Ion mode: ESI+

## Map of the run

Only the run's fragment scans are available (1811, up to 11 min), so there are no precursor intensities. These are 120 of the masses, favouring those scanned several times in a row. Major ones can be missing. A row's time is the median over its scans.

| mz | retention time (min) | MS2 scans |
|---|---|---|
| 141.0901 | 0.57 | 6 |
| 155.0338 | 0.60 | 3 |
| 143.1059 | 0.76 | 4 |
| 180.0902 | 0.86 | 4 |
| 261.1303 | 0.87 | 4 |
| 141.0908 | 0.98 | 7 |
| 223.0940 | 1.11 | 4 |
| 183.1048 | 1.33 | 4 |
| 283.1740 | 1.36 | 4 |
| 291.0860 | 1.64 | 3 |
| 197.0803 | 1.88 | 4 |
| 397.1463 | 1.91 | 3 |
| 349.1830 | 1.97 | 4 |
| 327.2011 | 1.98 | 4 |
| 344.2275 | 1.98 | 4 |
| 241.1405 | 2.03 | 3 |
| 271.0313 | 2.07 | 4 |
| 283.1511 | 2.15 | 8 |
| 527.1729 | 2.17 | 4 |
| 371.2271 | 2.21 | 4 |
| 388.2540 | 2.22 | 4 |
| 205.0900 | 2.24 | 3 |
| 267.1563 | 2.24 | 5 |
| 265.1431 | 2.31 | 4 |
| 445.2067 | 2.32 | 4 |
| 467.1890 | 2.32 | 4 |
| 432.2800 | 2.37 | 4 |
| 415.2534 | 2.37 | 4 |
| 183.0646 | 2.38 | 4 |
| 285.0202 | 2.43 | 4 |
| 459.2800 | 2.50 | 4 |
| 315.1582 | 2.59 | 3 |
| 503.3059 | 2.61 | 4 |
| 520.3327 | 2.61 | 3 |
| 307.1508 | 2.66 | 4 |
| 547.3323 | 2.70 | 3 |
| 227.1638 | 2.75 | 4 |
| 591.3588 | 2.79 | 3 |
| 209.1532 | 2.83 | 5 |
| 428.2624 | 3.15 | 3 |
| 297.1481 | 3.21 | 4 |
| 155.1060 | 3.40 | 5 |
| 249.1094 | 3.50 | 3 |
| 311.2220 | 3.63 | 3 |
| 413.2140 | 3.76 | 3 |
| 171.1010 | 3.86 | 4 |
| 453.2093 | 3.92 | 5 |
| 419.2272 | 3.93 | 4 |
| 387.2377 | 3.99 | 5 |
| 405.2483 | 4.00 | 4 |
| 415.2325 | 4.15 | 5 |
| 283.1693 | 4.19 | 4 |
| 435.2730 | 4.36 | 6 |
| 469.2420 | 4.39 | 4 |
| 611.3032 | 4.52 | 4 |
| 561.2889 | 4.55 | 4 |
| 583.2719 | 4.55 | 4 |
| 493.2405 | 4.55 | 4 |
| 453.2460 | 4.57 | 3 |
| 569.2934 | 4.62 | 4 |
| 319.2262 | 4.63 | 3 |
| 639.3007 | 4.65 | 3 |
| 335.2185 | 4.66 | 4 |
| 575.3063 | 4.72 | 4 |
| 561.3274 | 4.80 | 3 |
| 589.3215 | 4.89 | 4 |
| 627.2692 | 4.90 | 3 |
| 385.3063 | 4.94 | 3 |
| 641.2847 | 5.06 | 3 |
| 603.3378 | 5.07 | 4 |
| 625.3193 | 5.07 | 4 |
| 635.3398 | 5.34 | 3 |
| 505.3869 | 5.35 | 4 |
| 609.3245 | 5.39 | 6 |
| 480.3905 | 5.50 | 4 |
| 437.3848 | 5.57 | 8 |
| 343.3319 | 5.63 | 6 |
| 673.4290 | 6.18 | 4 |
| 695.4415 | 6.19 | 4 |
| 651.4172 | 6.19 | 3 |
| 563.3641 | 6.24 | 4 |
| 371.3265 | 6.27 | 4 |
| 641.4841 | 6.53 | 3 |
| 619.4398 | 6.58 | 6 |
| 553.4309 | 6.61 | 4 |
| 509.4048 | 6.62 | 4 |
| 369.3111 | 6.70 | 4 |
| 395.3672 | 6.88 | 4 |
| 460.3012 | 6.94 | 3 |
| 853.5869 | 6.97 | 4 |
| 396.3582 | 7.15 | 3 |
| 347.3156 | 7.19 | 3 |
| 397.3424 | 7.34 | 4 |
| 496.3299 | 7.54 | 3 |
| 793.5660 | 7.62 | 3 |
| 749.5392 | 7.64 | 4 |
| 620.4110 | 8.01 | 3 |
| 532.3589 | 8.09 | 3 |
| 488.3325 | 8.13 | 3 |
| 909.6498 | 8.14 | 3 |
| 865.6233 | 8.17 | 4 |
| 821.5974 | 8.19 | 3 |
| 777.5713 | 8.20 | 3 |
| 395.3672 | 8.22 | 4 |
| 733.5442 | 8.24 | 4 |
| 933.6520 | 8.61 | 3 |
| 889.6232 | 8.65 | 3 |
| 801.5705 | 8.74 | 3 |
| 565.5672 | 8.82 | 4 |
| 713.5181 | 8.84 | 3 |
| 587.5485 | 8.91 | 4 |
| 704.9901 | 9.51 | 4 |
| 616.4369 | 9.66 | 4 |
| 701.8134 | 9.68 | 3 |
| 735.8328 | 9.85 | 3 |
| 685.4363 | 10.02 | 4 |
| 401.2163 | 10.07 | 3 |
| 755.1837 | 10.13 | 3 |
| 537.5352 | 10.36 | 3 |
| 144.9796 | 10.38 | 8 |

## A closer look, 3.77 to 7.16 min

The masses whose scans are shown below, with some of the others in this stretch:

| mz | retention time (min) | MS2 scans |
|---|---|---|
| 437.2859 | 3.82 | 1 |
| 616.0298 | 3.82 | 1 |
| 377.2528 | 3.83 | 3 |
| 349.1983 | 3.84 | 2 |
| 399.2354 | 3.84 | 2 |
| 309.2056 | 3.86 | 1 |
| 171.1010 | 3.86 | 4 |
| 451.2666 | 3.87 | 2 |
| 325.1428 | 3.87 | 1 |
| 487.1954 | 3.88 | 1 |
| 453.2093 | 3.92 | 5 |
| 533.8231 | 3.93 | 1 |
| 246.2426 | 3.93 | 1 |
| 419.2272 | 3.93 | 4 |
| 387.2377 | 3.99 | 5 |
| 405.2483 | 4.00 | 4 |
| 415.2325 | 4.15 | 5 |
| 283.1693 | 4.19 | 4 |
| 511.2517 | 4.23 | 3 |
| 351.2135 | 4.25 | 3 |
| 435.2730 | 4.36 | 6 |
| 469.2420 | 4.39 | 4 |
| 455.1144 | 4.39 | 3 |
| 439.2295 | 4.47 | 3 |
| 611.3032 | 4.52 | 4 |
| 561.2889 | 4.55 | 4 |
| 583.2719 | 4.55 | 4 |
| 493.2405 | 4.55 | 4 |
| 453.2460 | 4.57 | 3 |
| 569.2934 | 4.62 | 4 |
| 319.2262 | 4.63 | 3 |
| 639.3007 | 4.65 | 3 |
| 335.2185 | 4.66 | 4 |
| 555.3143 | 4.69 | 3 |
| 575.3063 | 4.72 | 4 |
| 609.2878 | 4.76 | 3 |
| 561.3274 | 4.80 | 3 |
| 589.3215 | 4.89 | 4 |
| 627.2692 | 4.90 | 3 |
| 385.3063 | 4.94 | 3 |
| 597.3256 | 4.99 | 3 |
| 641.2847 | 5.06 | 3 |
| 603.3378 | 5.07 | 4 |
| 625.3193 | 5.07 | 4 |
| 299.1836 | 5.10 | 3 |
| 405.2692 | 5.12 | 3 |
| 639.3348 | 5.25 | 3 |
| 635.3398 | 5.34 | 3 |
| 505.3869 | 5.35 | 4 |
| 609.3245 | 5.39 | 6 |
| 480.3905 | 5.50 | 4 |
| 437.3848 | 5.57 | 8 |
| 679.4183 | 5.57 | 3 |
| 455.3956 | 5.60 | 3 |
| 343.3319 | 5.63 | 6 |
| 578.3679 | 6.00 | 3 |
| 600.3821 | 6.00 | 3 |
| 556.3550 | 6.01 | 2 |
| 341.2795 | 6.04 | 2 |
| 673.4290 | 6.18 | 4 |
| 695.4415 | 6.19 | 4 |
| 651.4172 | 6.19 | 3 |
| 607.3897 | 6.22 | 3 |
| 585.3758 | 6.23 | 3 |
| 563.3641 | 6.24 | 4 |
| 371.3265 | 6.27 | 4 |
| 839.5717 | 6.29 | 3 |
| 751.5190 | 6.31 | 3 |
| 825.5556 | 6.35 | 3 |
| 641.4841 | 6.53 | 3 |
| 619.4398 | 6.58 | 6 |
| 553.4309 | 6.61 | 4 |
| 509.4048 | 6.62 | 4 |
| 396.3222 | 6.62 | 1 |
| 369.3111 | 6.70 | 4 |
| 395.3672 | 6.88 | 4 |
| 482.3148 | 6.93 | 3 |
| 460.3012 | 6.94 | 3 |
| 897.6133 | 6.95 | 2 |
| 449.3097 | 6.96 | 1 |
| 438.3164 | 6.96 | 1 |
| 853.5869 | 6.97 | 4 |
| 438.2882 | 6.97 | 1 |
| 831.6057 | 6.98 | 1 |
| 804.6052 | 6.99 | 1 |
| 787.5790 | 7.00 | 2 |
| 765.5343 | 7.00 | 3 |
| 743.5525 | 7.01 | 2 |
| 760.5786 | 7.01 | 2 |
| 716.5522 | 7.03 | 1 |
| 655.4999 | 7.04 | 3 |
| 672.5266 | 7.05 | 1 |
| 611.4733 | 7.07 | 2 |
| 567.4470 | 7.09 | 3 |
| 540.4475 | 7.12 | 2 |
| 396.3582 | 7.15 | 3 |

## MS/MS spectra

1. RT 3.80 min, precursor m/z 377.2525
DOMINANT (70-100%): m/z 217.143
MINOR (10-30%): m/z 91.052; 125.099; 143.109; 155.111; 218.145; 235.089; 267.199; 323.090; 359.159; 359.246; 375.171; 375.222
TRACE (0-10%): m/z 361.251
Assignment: Ion formula probably C19H37O7+. A better scan would help confirm this.

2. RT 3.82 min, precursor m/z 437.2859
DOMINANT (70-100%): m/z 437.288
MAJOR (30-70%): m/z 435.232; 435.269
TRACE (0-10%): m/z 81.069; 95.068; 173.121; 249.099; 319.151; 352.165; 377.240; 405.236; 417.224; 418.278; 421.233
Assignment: By mass alone: 81.069 C6H9+. No confident formula. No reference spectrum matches.

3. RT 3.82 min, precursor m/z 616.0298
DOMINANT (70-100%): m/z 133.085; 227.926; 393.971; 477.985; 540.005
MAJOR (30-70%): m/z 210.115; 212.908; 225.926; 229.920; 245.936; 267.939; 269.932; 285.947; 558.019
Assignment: Reads as inorganic or metal-containing ion. (p = 0.65)

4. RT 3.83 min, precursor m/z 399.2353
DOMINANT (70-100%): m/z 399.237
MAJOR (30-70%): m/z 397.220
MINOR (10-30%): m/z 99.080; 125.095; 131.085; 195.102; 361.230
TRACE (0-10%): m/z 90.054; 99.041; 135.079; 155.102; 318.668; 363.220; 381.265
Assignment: By mass alone: 131.085 C10H11+, 125.095 C8H13O+. No confident formula. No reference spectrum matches.

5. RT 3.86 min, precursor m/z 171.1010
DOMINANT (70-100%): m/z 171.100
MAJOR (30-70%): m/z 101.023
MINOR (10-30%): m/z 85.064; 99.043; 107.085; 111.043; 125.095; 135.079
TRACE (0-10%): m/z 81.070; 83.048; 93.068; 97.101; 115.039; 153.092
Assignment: The ion is C9H15O3+. (p = 1.00).
Peaks: 171.100 C9H15O3+ precursor; 135.079 C9H11O+ (loss of 2 H2O); 125.095 C8H13O+ (loss of CH2O2); 115.039 C5H7O3+ (loss of C4H8); 111.043 C6H7O2+ (loss of C3H8O); 107.085 C8H11+ (loss of CH2O2 + H2O); 101.023 C4H5O3+ (loss of C5H10); 99.043 C5H7O2+ (loss of C4H8O); 97.101 C7H13+ (loss of C2H2O3); 85.064 C5H9O+ (loss of C4H6O2); 83.048 C5H7O+ (loss of C4H8O2); 81.070 C6H9+ (loss of C3H6O3)

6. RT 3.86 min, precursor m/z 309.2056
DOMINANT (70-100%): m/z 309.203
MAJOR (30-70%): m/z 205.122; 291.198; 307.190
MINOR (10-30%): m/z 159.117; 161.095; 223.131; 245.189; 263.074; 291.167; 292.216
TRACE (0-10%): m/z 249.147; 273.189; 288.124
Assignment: The ion is C18H29O4+.

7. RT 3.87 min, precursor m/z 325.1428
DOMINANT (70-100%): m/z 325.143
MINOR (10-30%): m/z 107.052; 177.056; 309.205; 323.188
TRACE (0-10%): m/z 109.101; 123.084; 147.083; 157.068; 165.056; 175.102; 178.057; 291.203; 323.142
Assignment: Ion formula probably C20H21O4+. A better scan would help confirm this.

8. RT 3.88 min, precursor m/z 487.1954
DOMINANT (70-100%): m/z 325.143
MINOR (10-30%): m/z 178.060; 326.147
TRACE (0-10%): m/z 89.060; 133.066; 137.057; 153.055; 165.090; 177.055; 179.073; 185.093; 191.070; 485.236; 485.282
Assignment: Ion formula probably C26H31O9+. A better scan would help confirm this. (p = 0.84).
Peaks: 325.143 C20H21O4+ (loss of C6H10O5); 191.070 C11H11O3+; 153.055 C8H9O3+

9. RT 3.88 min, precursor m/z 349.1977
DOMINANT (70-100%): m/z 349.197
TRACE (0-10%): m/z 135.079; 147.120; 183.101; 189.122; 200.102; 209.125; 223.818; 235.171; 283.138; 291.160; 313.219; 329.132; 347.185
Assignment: Ion formula probably C18H30NaO5+. A better scan would help confirm this.

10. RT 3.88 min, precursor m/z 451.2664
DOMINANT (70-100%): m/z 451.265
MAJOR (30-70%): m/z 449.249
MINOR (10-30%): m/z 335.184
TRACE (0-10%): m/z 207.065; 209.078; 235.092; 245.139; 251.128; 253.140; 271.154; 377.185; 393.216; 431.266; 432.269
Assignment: Ion formula probably C23H40NaO7+.

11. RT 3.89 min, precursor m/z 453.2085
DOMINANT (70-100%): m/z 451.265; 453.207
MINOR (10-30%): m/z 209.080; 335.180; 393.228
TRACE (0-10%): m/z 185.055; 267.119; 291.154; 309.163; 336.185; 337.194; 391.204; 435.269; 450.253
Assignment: Ion formula probably C21H34NaO9+. This ion alone may not settle the call.

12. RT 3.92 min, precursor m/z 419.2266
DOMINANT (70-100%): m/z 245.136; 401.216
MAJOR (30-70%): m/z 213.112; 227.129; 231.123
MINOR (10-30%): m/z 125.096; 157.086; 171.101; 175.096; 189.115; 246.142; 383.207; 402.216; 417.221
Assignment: Ion formula probably C21H31N4O5+. A better scan would help confirm this. (p = 0.78).
Peaks: 401.216 C21H29N4O4+ (loss of H2O); 383.207 C21H27N4O3+ (loss of 2 H2O); 227.129 C13H15N4+ (loss of C8H16O5); 213.112 C12H13N4+; 171.101 C9H15O3+; 157.086 C8H13O3+; 125.096 C8H13O+

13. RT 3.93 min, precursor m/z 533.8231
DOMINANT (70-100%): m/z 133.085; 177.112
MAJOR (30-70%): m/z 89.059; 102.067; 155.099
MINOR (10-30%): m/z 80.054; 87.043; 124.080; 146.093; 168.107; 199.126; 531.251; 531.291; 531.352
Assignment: By mass alone: 133.085 C6H13O3+, 89.059 C4H9O2+. No confident formula. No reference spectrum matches.

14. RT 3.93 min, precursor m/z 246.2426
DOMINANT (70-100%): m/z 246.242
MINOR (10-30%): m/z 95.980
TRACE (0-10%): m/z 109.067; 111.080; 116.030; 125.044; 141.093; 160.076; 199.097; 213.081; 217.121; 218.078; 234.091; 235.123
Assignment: Ion formula probably C14H32NO2+.

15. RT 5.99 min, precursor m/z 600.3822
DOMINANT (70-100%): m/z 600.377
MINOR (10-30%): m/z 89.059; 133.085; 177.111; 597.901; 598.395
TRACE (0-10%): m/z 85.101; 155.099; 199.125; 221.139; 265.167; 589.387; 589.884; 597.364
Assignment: By mass alone: 89.059 C4H9O2+, 85.101 C6H13+. No confident formula. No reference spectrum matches.

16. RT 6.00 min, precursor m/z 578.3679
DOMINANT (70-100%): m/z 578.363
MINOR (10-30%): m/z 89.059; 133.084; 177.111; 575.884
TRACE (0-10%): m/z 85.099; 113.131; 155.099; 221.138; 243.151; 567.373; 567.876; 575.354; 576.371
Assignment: By mass alone: 89.059 C4H9O2+. No confident formula. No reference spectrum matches.

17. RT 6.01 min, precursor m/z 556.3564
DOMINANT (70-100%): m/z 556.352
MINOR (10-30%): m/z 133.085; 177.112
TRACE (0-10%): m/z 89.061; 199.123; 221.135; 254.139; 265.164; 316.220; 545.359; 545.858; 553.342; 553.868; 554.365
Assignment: No confident formula. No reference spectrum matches.

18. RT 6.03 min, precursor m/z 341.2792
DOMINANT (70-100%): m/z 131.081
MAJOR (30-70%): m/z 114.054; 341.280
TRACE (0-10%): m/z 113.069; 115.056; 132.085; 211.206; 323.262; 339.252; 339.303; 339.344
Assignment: Likely formula C19H36N2O3 ([M+H]+, ion C19H37N2O3+). (p = 0.93).
Peaks: 341.280 C19H37N2O3+ precursor; 131.081 C5H11N2O2+; 114.054 C5H8NO2+
Chance of each structure for C19H36N2O3 [M+H]+: CCCCCCCCCCCCCC(=O)NCCN1CCOC1=O (in silico) (0.16); not listed (0.84)

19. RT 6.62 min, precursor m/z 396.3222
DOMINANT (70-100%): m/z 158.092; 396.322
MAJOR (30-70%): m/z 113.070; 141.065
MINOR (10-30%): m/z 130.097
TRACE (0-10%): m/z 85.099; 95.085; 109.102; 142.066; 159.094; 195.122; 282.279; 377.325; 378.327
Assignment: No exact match. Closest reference: C16 0 N-Acyl Histamine, CCCCCCCCCCCCCCCC(=O)NCCc1c[nH]cn1 ([M+H]+ 350.3166), shifted by +46.0055 (+CH2O2). Likely C22H41N3O3, observed as [M+H]+. The formula is firmer than the structure.
Peaks: 396.322 C22H42N3O3+ precursor; 158.092 C6H12N3O2+; 141.065 C6H9N2O2+; 95.085 C7H11+

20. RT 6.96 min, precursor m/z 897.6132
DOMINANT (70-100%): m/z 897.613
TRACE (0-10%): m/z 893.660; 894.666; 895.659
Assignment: Ion formula probably C44H90NaO16+. This ion alone may not settle the call.

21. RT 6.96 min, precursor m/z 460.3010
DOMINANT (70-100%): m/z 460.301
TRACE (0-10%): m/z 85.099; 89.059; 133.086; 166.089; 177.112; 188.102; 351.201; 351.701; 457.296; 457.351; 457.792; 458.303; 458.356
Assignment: By mass alone: 133.086 C6H13O3+, 89.059 C4H9O2+. No confident formula. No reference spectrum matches.

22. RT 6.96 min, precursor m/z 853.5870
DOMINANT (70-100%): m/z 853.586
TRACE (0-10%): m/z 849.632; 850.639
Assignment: Ion formula probably C42H86NaO15+. This ion alone may not settle the call.

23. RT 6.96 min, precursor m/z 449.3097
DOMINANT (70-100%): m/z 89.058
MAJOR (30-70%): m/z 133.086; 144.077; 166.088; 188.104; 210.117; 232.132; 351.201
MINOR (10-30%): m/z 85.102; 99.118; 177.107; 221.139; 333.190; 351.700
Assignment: By mass alone: 133.086 C6H13O3+. No confident formula. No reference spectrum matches.

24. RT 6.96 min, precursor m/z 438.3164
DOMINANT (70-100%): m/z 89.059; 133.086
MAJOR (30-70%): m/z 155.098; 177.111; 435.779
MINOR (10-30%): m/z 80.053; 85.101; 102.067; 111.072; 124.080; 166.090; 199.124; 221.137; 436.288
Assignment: By mass alone: 133.086 C6H13O3+, 89.059 C4H9O2+, 85.101 C6H13+. No confident formula. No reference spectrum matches.

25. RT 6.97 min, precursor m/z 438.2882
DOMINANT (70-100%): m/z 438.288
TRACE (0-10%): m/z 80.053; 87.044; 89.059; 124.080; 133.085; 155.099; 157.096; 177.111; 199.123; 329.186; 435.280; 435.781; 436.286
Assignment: By mass alone: 133.085 C6H13O3+, 89.059 C4H9O2+, 87.044 C4H7O2+. No confident formula. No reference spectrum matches.

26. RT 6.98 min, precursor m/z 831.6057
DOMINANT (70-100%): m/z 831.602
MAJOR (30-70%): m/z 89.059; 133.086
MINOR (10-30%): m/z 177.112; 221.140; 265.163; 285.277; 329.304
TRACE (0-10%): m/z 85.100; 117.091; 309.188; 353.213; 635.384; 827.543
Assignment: Ion formula probably C42H87O15+. (p = 0.56).
Peaks: 831.602 C42H87O15+ precursor; 635.384 C28H59O15+ (loss of C14H28); 329.304 C20H41O3+; 285.277 C18H37O2+; 265.163 C12H25O6+; 177.112 C8H17O4+; 133.086 C6H13O3+; 117.091 C6H13O2+; 89.059 C4H9O2+; 85.100 C6H13+
Chance of each structure for C42H86O15 [M+H]+: CCCCCCCCCCCCCCOCCOCCOCCOCCOCCOCCOCCOCCOCCOCCOCCOCCOCCOCCO (0.38); not listed (0.62)

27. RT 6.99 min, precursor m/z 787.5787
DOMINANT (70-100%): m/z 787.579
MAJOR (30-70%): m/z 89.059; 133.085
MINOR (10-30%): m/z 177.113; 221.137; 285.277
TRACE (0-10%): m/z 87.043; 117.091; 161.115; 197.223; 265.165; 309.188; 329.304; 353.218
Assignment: By mass alone: 133.085 C6H13O3+, 117.091 C6H13O2+, 89.059 C4H9O2+, 87.043 C4H7O2+. No confident formula. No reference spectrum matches.

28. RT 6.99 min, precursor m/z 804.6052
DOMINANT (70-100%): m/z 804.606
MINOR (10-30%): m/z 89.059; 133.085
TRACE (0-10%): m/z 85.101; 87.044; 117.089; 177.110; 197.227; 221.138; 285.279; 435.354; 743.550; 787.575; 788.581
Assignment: Neutral losses: NH3 to 787.575. By mass alone: 89.059 C4H9O2+, 87.044 C4H7O2+, 85.101 C6H13+. No confident formula. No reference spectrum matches.

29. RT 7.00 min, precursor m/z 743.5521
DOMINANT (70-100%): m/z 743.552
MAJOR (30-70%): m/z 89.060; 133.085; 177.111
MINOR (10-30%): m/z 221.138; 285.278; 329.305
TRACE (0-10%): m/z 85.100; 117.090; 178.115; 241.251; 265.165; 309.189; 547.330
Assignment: Likely formula C38H78O13 ([M+H]+, ion C38H79O13+). (p = 0.81).
Peaks: 743.552 C38H79O13+ precursor; 547.330 C24H51O13+ (loss of C14H28); 309.189 C14H29O7+; 285.278 C18H37O2+; 241.251 C16H33O+; 177.111 C8H17O4+; 133.085 C6H13O3+; 117.090 C6H13O2+; 89.060 C4H9O2+; 85.100 C6H13+
Chance of each structure for C38H78O13 [M+H]+: CCCCCCCCCCCCCCOCCOCCOCCOCCOCCOCCOCCOCCOCCOCCOCCOCCO (0.46); not listed (0.54)

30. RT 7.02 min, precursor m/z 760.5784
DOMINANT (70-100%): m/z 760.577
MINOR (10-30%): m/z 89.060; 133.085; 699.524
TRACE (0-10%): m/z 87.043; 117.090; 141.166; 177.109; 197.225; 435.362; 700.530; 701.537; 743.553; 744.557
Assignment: Appears at about the same time as scan 29, and the two masses fit one molecule, C38H78O13, as [M+H]+ there and [M+NH4]+ here. [M+NH4]+ of C38H78O13; a weak lead is CCCCCCCCCCCCCCOCCOCCOCCOCCOCCOCCOCCOCCOCCOCCOCCOCCO or something close to it. (p = 0.51). Likely class: Organooxygen compounds.
Peaks: 760.577 C38H82NO13+ precursor; 699.524 C36H75O12+ (loss of C2H7NO); 197.225 C14H29+; 133.085 C6H13O3+; 117.090 C6H13O2+; 89.060 C4H9O2+; 87.043 C4H7O2+
Chance of each structure for C38H78O13 [M+NH4]+: CCCCCCCCCCCCCCOCCOCCOCCOCCOCCOCCOCCOCCOCCOCCOCCOCCO (0.40); not listed (0.60)

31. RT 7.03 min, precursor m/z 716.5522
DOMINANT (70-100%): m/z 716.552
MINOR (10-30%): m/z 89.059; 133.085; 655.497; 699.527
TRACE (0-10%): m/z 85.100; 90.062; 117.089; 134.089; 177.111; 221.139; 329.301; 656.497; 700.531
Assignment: Ion formula probably C36H78NO12+. A better scan would help confirm this. (p = 0.79).
Peaks: 716.552 C36H78NO12+ precursor; 655.497 C34H71O11+ (loss of C2H7NO); 177.111 C8H17O4+; 133.085 C6H13O3+; 89.059 C4H9O2+; 85.100 C6H13+

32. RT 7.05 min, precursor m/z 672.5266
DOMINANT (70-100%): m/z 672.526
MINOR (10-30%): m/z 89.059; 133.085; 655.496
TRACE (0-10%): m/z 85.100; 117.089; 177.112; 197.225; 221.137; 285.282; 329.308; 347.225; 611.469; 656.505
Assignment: Neutral losses: NH3 to 655.496. By mass alone: 133.085 C6H13O3+, 89.059 C4H9O2+, 85.100 C6H13+. No confident formula. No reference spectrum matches.

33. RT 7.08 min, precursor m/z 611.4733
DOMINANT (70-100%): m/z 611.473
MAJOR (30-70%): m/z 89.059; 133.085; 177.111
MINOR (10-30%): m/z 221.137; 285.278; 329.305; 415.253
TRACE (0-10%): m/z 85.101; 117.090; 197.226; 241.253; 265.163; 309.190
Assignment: By mass alone: 133.085 C6H13O3+, 117.090 C6H13O2+, 89.059 C4H9O2+, 85.101 C6H13+. No confident formula. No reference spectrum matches.

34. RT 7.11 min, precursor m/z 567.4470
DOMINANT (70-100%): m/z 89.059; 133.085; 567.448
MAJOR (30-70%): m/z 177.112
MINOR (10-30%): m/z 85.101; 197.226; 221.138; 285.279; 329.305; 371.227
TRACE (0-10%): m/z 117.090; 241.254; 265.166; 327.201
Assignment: Ranked ion formulas (unconfirmed): C30H63O9+ 0.75. Top candidate: [M+H]+ of C30H62O9. Assuming C30H63O9+: peaks explained: 371.227 C16H35O9+, 327.201 C14H31O8+, 285.279 C18H37O2+, 221.138 C10H21O5+, 177.112 C8H17O4+, 133.085 C6H13O3+, 117.090 C6H13O2+, 89.059 C4H9O2+, 85.101 C6H13+. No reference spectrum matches.

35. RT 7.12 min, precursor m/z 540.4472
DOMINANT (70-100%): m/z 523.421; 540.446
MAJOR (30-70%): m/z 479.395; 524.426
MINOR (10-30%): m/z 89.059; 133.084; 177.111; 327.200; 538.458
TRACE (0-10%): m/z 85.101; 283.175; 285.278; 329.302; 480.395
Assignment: Ion formula probably C28H62NO8+. A better scan would help confirm this.

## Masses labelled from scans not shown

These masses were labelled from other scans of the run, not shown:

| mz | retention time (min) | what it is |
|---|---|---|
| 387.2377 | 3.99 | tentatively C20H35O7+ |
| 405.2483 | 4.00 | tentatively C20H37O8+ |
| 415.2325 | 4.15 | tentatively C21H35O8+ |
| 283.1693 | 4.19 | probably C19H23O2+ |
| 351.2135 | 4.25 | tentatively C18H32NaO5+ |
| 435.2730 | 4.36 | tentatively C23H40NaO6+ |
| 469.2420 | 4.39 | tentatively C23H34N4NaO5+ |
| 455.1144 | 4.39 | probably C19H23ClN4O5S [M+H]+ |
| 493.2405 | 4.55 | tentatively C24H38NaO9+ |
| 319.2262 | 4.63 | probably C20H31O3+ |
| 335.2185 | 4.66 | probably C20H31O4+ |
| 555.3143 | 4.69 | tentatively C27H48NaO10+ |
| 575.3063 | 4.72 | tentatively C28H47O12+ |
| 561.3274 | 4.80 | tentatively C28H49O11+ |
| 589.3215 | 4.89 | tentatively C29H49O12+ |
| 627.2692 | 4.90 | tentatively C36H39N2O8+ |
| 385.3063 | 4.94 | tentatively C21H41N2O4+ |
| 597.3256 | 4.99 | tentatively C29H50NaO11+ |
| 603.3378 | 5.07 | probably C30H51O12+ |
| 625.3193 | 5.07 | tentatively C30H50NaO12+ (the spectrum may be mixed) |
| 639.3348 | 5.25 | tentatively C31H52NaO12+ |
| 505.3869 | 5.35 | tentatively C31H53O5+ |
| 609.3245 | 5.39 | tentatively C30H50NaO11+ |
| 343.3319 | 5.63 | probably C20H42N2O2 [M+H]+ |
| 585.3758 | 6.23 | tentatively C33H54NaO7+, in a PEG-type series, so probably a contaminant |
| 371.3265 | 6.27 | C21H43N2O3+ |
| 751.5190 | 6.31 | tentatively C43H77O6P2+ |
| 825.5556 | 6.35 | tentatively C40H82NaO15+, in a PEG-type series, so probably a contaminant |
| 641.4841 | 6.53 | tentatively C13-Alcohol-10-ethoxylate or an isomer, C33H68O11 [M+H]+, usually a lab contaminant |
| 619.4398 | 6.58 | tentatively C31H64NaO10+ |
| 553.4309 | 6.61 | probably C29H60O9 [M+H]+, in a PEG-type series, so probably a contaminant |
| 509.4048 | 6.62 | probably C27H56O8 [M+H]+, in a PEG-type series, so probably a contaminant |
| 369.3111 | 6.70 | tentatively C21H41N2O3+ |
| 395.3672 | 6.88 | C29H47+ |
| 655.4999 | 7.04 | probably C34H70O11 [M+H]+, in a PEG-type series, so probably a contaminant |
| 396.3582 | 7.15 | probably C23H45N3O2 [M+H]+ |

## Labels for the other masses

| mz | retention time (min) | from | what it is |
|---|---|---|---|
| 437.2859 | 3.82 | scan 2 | not assigned |
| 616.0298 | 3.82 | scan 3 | probably an inorganic or metal-containing ion |
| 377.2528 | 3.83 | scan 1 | tentatively C19H37O7+ |
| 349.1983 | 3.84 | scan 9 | tentatively C18H30NaO5+ |
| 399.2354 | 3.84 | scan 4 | not assigned |
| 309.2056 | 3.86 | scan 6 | probably C18H29O4+ |
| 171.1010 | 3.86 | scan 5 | C9H15O3+ |
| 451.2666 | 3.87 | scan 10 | tentatively C23H40NaO7+ |
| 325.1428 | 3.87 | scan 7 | tentatively C20H21O4+ |
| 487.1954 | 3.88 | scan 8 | tentatively C26H31O9+ |
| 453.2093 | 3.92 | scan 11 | tentatively C21H34NaO9+ |
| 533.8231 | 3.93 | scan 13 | not assigned |
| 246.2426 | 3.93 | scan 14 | tentatively C14H32NO2+ |
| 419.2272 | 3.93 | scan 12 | tentatively C21H31N4O5+ |
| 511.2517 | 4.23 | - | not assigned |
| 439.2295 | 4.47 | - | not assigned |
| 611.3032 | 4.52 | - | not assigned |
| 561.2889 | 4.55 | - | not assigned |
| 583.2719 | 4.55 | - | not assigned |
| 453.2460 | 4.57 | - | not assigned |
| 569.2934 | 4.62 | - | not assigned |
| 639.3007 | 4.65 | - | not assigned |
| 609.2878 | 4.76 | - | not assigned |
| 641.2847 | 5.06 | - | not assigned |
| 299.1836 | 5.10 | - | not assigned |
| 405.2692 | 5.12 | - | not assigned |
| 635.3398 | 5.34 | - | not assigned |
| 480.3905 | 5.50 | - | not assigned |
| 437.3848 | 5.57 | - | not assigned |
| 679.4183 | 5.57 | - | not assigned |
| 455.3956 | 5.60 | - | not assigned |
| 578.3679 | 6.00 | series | likely an ethoxylated polymer, one of a series with steps of C2H4O |
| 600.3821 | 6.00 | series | likely an ethoxylated polymer, one of a series with steps of C2H4O |
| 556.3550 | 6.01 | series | likely an ethoxylated polymer, one of a series with steps of C2H4O |
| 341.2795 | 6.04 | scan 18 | probably C19H36N2O3 [M+H]+ |
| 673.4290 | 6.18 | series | likely an ethoxylated polymer, one of a series with steps of C2H4O |
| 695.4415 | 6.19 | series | likely an ethoxylated polymer, one of a series with steps of C2H4O |
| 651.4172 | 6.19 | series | likely an ethoxylated polymer, one of a series with steps of C2H4O |
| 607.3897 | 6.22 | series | likely an ethoxylated polymer, one of a series with steps of C2H4O |
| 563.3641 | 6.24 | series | likely an ethoxylated polymer, one of a series with steps of C2H4O |
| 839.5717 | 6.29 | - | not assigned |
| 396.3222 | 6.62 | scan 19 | probably C22H41N3O3 [M+H]+ |
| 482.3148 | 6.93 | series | likely an ethoxylated polymer, one of a series with steps of C2H4O |
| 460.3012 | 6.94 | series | likely an ethoxylated polymer, one of a series with steps of C2H4O |
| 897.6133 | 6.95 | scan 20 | tentatively C44H90NaO16+ |
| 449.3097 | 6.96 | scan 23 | not assigned |
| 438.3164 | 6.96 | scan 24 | not assigned |
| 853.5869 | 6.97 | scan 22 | tentatively C42H86NaO15+ |
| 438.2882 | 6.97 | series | likely an ethoxylated polymer, one of a series with steps of C2H4O |
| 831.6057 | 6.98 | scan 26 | tentatively C42H87O15+, in a PEG-type series, so probably a contaminant |
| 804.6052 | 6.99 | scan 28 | not assigned |
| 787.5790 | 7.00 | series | likely an ethoxylated polymer, one of a series with steps of C2H4O |
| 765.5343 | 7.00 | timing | probably [M+Na]+ of the molecule that gives 760.5786 (C38H78O13), usually a lab contaminant |
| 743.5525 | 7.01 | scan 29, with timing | probably [M+H]+ of the molecule that gives 760.5786 (C38H78O13), usually a lab contaminant |
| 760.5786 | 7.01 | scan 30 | tentatively CCCCCCCCCCCCCCOCCOCCOCCOCCOCCOCCOCCOCCOCCOCCOCCOCCO or an isomer, C38H78O13 [M+NH4]+, usually a lab contaminant |
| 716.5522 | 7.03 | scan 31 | tentatively C36H78NO12+ |
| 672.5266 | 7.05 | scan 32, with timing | probably [M+NH4]+ of the molecule that gives 655.4999 (C34H70O11), in a PEG-type series, so probably a contaminant |
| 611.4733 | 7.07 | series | likely an ethoxylated polymer, one of a series with steps of C2H4O |
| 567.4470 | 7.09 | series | likely an ethoxylated polymer, one of a series with steps of C2H4O |
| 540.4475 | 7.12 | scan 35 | tentatively C28H62NO8+ |

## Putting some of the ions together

- At 7.01 min, 3 masses probably come from one molecule, tentatively CCCCCCCCCCCCCCOCCOCCOCCOCCOCCOCCOCCOCCOCCOCCOCCOCCO or an isomer (C38H78O13), usually a lab contaminant: 760.5786 [M+NH4]+, 743.5525 [M+H]+ and 765.5343 [M+Na]+.
- At 7.04 min, 2 masses probably come from one molecule, C34H70O11, in a PEG-type series, so probably a contaminant: 655.4999 [M+H]+ and 672.5266 [M+NH4]+.